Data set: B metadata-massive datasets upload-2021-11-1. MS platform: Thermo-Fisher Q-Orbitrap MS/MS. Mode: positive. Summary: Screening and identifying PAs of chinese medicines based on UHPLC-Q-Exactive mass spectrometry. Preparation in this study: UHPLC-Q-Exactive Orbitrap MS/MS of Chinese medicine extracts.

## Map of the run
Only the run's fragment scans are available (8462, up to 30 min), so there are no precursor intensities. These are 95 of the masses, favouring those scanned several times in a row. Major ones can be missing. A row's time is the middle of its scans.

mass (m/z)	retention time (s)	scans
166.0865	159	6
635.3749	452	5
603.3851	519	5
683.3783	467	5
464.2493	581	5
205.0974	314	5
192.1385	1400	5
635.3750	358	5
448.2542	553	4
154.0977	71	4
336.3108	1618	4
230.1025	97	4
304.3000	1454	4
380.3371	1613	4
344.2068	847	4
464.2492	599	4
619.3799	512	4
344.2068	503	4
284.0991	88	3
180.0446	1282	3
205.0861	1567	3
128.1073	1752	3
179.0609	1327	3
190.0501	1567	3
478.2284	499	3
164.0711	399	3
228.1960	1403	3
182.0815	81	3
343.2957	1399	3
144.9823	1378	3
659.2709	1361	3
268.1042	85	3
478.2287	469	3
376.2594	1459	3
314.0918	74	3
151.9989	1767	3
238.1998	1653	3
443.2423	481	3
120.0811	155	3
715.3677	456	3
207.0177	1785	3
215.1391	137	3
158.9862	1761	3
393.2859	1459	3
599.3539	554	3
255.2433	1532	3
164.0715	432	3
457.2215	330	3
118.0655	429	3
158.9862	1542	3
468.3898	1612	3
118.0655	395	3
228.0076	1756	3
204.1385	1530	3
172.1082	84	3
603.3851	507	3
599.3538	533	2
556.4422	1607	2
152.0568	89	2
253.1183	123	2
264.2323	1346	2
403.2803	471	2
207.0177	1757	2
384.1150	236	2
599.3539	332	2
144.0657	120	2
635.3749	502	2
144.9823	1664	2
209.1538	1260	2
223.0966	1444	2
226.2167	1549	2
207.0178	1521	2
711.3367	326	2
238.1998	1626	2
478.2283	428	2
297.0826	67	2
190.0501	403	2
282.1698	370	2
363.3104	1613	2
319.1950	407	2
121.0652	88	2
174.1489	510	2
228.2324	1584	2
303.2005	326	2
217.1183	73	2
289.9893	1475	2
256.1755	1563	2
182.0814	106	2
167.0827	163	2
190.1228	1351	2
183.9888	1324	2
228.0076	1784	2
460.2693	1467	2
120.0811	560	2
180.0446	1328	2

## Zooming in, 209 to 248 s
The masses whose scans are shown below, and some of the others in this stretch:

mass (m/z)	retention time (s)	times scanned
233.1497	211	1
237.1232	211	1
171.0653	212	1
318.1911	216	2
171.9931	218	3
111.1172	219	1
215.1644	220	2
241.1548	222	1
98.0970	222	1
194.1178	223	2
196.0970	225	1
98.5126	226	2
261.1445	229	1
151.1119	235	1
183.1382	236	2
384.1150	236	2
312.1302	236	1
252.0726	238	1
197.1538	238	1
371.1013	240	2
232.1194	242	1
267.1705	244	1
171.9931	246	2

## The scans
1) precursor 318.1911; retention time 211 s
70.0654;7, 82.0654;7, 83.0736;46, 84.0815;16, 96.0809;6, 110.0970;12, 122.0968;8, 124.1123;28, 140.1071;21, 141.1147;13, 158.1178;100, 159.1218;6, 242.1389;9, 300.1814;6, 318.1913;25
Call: C15H28NO6+; most likely C15H27NO6 as [M+H]+. No structure assigned. Confidence 0.99.
Peaks: 70.0654 = C4H8N+; 82.0654 = C5H8N+; 84.0815 = C5H10N+; 96.0809 = C6H10N+; 110.0970 = C7H12N+; 122.0968 = C8H12N+; 124.1123 = C8H14N+; 140.1071 = C8H14NO+; 158.1178 = C8H16NO2+; 242.1389 = C12H20NO4+; 300.1814 = C15H26NO5+; 318.1913 = precursor
Candidates for C15H27NO6 [M+H]+, with the chance of each: CC(O)C(O)(C(=O)OCC1CC[N+]2([O-])CCCC12)C(C)(C)O (in silico) 0.21; other 0.79

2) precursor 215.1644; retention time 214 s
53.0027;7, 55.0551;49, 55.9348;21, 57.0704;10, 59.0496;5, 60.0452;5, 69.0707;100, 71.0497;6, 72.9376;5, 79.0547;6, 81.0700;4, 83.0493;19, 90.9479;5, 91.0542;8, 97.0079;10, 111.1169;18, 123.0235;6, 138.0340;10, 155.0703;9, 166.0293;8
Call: The ion is C12H23O3+. Confidence 0.98.
Peaks: 53.0027 = C3HO+; 55.0551 = C4H7+; 57.0704 = C4H9+; 59.0496 = C3H7O+; 69.0707 = C5H9+; 71.0497 = C4H7O+; 79.0547 = C6H7+; 81.0700 = C6H9+; 83.0493 = C5H7O+; 91.0542 = C7H7+; 111.1169 = C8H15+

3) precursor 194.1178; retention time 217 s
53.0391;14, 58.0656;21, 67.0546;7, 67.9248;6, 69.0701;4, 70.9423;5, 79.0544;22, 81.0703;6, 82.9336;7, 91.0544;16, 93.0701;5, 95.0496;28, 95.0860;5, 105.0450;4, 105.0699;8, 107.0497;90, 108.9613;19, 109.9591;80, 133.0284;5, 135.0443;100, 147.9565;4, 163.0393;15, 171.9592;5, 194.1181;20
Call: C11H16NO2+; most likely C11H15NO2 as [M+H]+. No structure assigned. Confidence 0.92.
Peaks: 53.0391 = C4H5+; 58.0656 = C3H8N+; 67.0546 = C5H7+; 69.0701 = C5H9+; 79.0544 = C6H7+; 81.0703 = C6H9+; 91.0544 = C7H7+; 93.0701 = C7H9+; 95.0496 = C6H7O+; 95.0860 = C7H11+; 105.0699 = C8H9+; 107.0497 = C7H7O+; 135.0443 = C8H7O2+; 194.1181 = precursor

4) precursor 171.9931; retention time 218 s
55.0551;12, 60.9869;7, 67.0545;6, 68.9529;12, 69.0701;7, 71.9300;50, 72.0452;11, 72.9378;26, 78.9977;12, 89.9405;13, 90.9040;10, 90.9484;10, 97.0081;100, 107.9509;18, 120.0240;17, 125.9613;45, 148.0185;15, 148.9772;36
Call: Formula: undetermined. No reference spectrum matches.

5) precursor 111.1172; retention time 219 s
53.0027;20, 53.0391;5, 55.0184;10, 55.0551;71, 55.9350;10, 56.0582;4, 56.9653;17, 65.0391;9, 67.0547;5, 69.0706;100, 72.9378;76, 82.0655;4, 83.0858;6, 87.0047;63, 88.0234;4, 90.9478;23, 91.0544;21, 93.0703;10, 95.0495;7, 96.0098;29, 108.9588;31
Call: The ion is C8H15+. Much of the strong signal is not assigned to this ion.

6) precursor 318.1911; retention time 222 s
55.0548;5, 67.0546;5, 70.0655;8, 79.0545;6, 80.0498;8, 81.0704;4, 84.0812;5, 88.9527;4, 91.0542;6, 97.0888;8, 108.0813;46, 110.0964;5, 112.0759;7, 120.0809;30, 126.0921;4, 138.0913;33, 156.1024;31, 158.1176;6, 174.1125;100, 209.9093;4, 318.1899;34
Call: C15H28NO6+; most likely C15H27NO6 as [M+H]+. No structure assigned. Confidence 0.97. Class: Pyrrolizidines.
Peaks: 55.0548 = C4H7+; 67.0546 = C5H7+; 70.0655 = C4H8N+; 79.0545 = C6H7+; 80.0498 = C5H6N+; 81.0704 = C6H9+; 84.0812 = C5H10N+; 91.0542 = C7H7+; 108.0813 = C7H10N+; 110.0964 = C7H12N+; 112.0759 = C6H10NO+; 120.0809 = C8H10N+; 126.0921 = C7H12NO+; 138.0913 = C8H12NO+; 156.1024 = C8H14NO2+; 158.1176 = C8H16NO2+; 174.1125 = C8H16NO3+; 318.1899 = precursor
Candidates for C15H27NO6 [M+H]+, with the chance of each: CC(C)C(O)(C(=O)OCC1CC[N+]2([O-])CCC(O)C12)C(C)O 0.29; CC(C)C(O)(C(=O)OC1CC[N+]2([O-])CCC(CO)C12)C(C)O 0.10; CC(C)C(O)(C(=O)OCC1(O)C(O)CN2CCCC21)C(C)O (in silico) 0.03; other 0.58

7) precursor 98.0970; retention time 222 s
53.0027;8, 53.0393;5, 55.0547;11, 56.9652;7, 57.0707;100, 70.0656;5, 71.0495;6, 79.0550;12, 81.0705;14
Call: The ion is C6H12N+. Confidence 0.91.
Peaks: 53.0393 = C4H5+; 55.0547 = C4H7+; 57.0707 = C4H9+; 70.0656 = C4H8N+; 81.0705 = C6H9+

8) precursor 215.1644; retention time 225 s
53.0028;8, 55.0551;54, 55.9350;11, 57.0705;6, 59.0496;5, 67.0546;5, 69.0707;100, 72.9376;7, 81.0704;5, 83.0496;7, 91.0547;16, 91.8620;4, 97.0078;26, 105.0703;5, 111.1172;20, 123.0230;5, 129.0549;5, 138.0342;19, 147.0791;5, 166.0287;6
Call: The ion is C12H23O3+. Confidence 0.98.
Peaks: 53.0028 = C3HO+; 55.0551 = C4H7+; 57.0705 = C4H9+; 59.0496 = C3H7O+; 67.0546 = C5H7+; 69.0707 = C5H9+; 81.0704 = C6H9+; 83.0496 = C5H7O+; 91.0547 = C7H7+; 105.0703 = C8H9+; 111.1172 = C8H15+; 129.0549 = C6H9O3+

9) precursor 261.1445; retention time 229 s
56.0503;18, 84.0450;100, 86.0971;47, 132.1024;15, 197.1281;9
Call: C11H21N2O5+; most likely C11H20N2O5 as [M+H]+. No structure assigned. Confidence 0.96. Class: Carboxylic acids and derivatives.
Peaks: 56.0503 = C3H6N+; 84.0450 = C4H6NO+; 86.0971 = C5H12N+; 132.1024 = C6H14NO2+; 197.1281 = C10H17N2O2+
Candidates for C11H20N2O5 [M+H]+, with the chance of each: Glu-Leu, CC(C)CC(NC(=O)C(N)CCC(=O)O)C(=O)O 0.50; glutamylisoleucine, CCC(C)C(NC(=O)C(N)CCC(=O)O)C(=O)O 0.04; other 0.46

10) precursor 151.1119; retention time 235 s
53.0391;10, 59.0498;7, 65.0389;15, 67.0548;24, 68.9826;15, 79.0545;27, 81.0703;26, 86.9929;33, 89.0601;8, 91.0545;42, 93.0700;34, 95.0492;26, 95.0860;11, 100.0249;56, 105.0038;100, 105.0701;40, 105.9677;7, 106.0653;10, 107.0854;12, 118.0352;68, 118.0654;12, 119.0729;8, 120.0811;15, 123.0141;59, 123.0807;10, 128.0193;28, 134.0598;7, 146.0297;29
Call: Losses from the precursor: C2H4 to 123.0807, C2H6O to 105.0701, C4H8 to 95.0492. Small ions: 123.0807 C8H11O+, 120.0811 C8H10N+, 107.0854 C8H11+, 106.0653 C7H8N+, 105.0701 C8H9+, 95.0860 C7H11+, 95.0492 C6H7O+, 93.0700 C7H9+, 91.0545 C7H7+, 81.0703 C6H9+, 79.0545 C6H7+, 67.0548 C5H7+, 65.0389 C5H5+, 59.0498 C3H7O+, 53.0391 C4H5+. Commonly read as 91.0545 (benzyl or tropylium), though other structures fit. Formula: undetermined. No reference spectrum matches.

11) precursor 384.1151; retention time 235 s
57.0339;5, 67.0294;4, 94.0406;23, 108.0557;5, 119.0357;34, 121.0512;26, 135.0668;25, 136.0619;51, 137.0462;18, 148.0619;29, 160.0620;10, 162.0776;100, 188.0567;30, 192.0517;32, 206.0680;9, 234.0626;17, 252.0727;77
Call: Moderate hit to S-N6-succinyladenosine, O=C(O)CC(Nc1ncnc2c1ncn2C1OC(CO)C(O)C1O)C(=O)O; C14H17N5O8 as [M+H]+. The formula is firmer than the structure.
Peaks: 119.0357 = C5H3N4+; 121.0512 = C5H5N4+; 135.0668 = C6H7N4+; 136.0619 = C5H6N5+; 148.0619 = C6H6N5+; 162.0776 = C7H8N5+; 206.0680 = C8H8N5O2+; 234.0626 = C9H8N5O3+

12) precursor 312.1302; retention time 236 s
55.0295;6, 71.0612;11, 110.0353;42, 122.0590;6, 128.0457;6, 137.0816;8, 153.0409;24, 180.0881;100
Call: N2,N2-Dimethylguanosine, C12H17N5O5, [M+H]+, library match (level 2). SMILES n1c(N(C)C)[nH]c2c(ncn2C2OC(CO)C(O)C2O)c1=O.
Peaks: 55.0295 = C2H3N2+; 71.0612 = C3H7N2+; 110.0353 = C4H4N3O+; 128.0457 = C4H6N3O2+; 153.0409 = C5H5N4O2+; 180.0881 = C7H10N5O+ (*n1cnc2c(=O)nc(N(C)C)[nH]c21)

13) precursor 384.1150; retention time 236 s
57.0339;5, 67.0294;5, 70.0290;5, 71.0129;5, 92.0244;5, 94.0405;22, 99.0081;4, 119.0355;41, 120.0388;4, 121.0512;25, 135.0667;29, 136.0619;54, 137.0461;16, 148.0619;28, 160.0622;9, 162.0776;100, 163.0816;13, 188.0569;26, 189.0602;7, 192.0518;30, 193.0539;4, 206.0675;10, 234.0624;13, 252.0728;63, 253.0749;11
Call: [M+H]+ of C14H17N5O8. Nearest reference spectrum S-N6-succinyladenosine, O=C(O)CC(Nc1ncnc2c1ncn2C1OC(CO)C(O)C1O)C(=O)O; the fit is partial, so an isomer is as likely.
Peaks: 119.0355 = C5H3N4+; 121.0512 = C5H5N4+; 135.0667 = C6H7N4+; 136.0619 = C5H6N5+; 148.0619 = C6H6N5+; 162.0776 = C7H8N5+; 192.0518 = C7H6N5O2+; 252.0728 = C9H10N5O4+

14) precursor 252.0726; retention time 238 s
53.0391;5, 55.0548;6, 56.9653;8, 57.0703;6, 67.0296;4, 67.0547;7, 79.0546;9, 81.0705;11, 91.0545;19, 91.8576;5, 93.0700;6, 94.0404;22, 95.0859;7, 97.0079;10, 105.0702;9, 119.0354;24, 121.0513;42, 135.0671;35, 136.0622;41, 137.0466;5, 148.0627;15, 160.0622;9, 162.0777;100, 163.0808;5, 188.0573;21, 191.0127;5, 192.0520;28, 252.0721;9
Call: C9H10N5O4+; most likely C9H9N5O4 as [M+H]+. No structure assigned. Confidence 0.95.
Peaks: 53.0391 = C4H5+; 55.0548 = C4H7+; 67.0296 = C3H3N2+; 67.0547 = C5H7+; 79.0546 = C6H7+; 81.0705 = C6H9+; 94.0404 = C4H4N3+; 119.0354 = C5H3N4+; 121.0513 = C5H5N4+; 135.0671 = C6H7N4+; 136.0622 = C5H6N5+; 137.0466 = C5H5N4O+; 148.0627 = C6H6N5+; 160.0622 = C7H6N5+; 162.0777 = C7H8N5+; 188.0573 = C8H6N5O+; 192.0520 = C7H6N5O2+; 252.0721 = precursor
Candidates for C9H9N5O4 [M+H]+, with the chance of each: 2-(9H-purin-6-ylamino)butanedioic acid, O=C(O)CC(Nc1ncnc2[nH]cnc12)C(=O)O 0.31; O=C(O)CC(N=c1ncnc2[nH][nH]cc1-2)C(=O)O (in silico) 0.04; other 0.65

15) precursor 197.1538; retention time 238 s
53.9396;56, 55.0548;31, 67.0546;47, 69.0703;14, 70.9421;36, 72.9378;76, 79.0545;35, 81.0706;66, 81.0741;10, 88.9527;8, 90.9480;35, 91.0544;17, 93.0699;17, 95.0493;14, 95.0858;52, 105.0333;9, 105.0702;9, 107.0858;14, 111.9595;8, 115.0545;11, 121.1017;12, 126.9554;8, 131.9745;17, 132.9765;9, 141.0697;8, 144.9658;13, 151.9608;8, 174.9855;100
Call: The ion is C12H21O2+. Much of the strong signal is not assigned to this ion.

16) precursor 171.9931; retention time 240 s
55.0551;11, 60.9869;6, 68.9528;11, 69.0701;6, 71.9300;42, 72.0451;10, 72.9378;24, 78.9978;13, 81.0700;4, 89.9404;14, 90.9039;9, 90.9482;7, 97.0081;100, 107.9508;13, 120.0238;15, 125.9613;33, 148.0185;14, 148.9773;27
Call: Formula: undetermined. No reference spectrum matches.

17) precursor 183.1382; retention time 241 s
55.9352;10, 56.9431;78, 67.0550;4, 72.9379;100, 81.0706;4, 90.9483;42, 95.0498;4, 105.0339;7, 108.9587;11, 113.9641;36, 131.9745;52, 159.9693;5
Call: Tentative composition C11H19O2+. This spectrum alone may not be enough to confirm it. Much of the strong signal is not assigned to this ion.

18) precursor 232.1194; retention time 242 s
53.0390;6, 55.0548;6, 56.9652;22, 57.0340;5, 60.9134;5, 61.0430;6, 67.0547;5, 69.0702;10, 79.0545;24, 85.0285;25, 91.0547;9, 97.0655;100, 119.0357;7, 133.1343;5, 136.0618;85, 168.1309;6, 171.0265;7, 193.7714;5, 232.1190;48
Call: Tentative composition C11H14N5O+. Confidence 0.74.
Peaks: 53.0390 = C4H5+; 55.0548 = C4H7+; 57.0340 = C3H5O+; 67.0547 = C5H7+; 69.0702 = C5H9+; 79.0545 = C6H7+; 91.0547 = C7H7+; 97.0655 = C6H9O+; 119.0357 = C5H3N4+; 136.0618 = C5H6N5+; 232.1190 = precursor

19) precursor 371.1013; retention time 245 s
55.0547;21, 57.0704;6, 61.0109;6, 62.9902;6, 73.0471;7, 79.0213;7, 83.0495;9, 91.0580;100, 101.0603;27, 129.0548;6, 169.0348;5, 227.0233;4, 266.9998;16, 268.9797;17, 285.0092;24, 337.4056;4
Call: Small ions: 129.0548 C6H9O3+, 101.0603 C5H9O2+, 83.0495 C5H7O+, 57.0704 C4H9+, 55.0547 C4H7+. Formula: undetermined. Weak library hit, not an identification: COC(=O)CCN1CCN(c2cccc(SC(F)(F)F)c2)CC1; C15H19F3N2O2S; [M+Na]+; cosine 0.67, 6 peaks.

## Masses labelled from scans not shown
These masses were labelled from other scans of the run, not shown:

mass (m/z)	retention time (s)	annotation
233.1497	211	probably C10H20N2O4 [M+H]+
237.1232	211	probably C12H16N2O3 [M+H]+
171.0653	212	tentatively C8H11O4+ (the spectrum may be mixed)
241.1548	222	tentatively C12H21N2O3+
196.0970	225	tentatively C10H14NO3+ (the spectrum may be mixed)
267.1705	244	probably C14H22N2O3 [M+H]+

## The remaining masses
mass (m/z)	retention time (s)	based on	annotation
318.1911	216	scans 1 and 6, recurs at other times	probably C15H27NO6 [M+H]+ (perhaps background, or a peak's tail)
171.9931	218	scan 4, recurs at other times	not assigned (perhaps background, or a peak's tail)
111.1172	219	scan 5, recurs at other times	probably C8H15+ (the spectrum may be mixed) (perhaps background, or a peak's tail)
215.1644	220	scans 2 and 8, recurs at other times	C12H23O3+ (perhaps background, or a peak's tail)
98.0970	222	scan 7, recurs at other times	C6H12N+ (perhaps background, or a peak's tail)
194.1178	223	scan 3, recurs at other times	probably C11H15NO2 [M+H]+ (perhaps background, or a peak's tail)
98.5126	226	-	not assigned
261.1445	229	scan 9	probably C11H20N2O5 [M+H]+
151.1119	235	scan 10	not assigned
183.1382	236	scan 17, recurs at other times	tentatively C11H19O2+ (the spectrum may be mixed) (perhaps background, or a peak's tail)
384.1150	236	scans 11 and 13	tentatively S-N6-succinyladenosine or an isomer, C14H17N5O8 [M+H]+
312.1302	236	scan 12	putatively N2,N2-Dimethylguanosine, C12H17N5O5 [M+H]+
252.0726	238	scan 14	probably C9H9N5O4 [M+H]+
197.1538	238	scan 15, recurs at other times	probably C12H21O2+ (the spectrum may be mixed) (perhaps background, or a peak's tail)
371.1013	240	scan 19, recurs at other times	not assigned (perhaps background, or a peak's tail)
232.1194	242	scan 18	tentatively C11H14N5O+
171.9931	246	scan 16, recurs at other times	not assigned (perhaps background, or a peak's tail)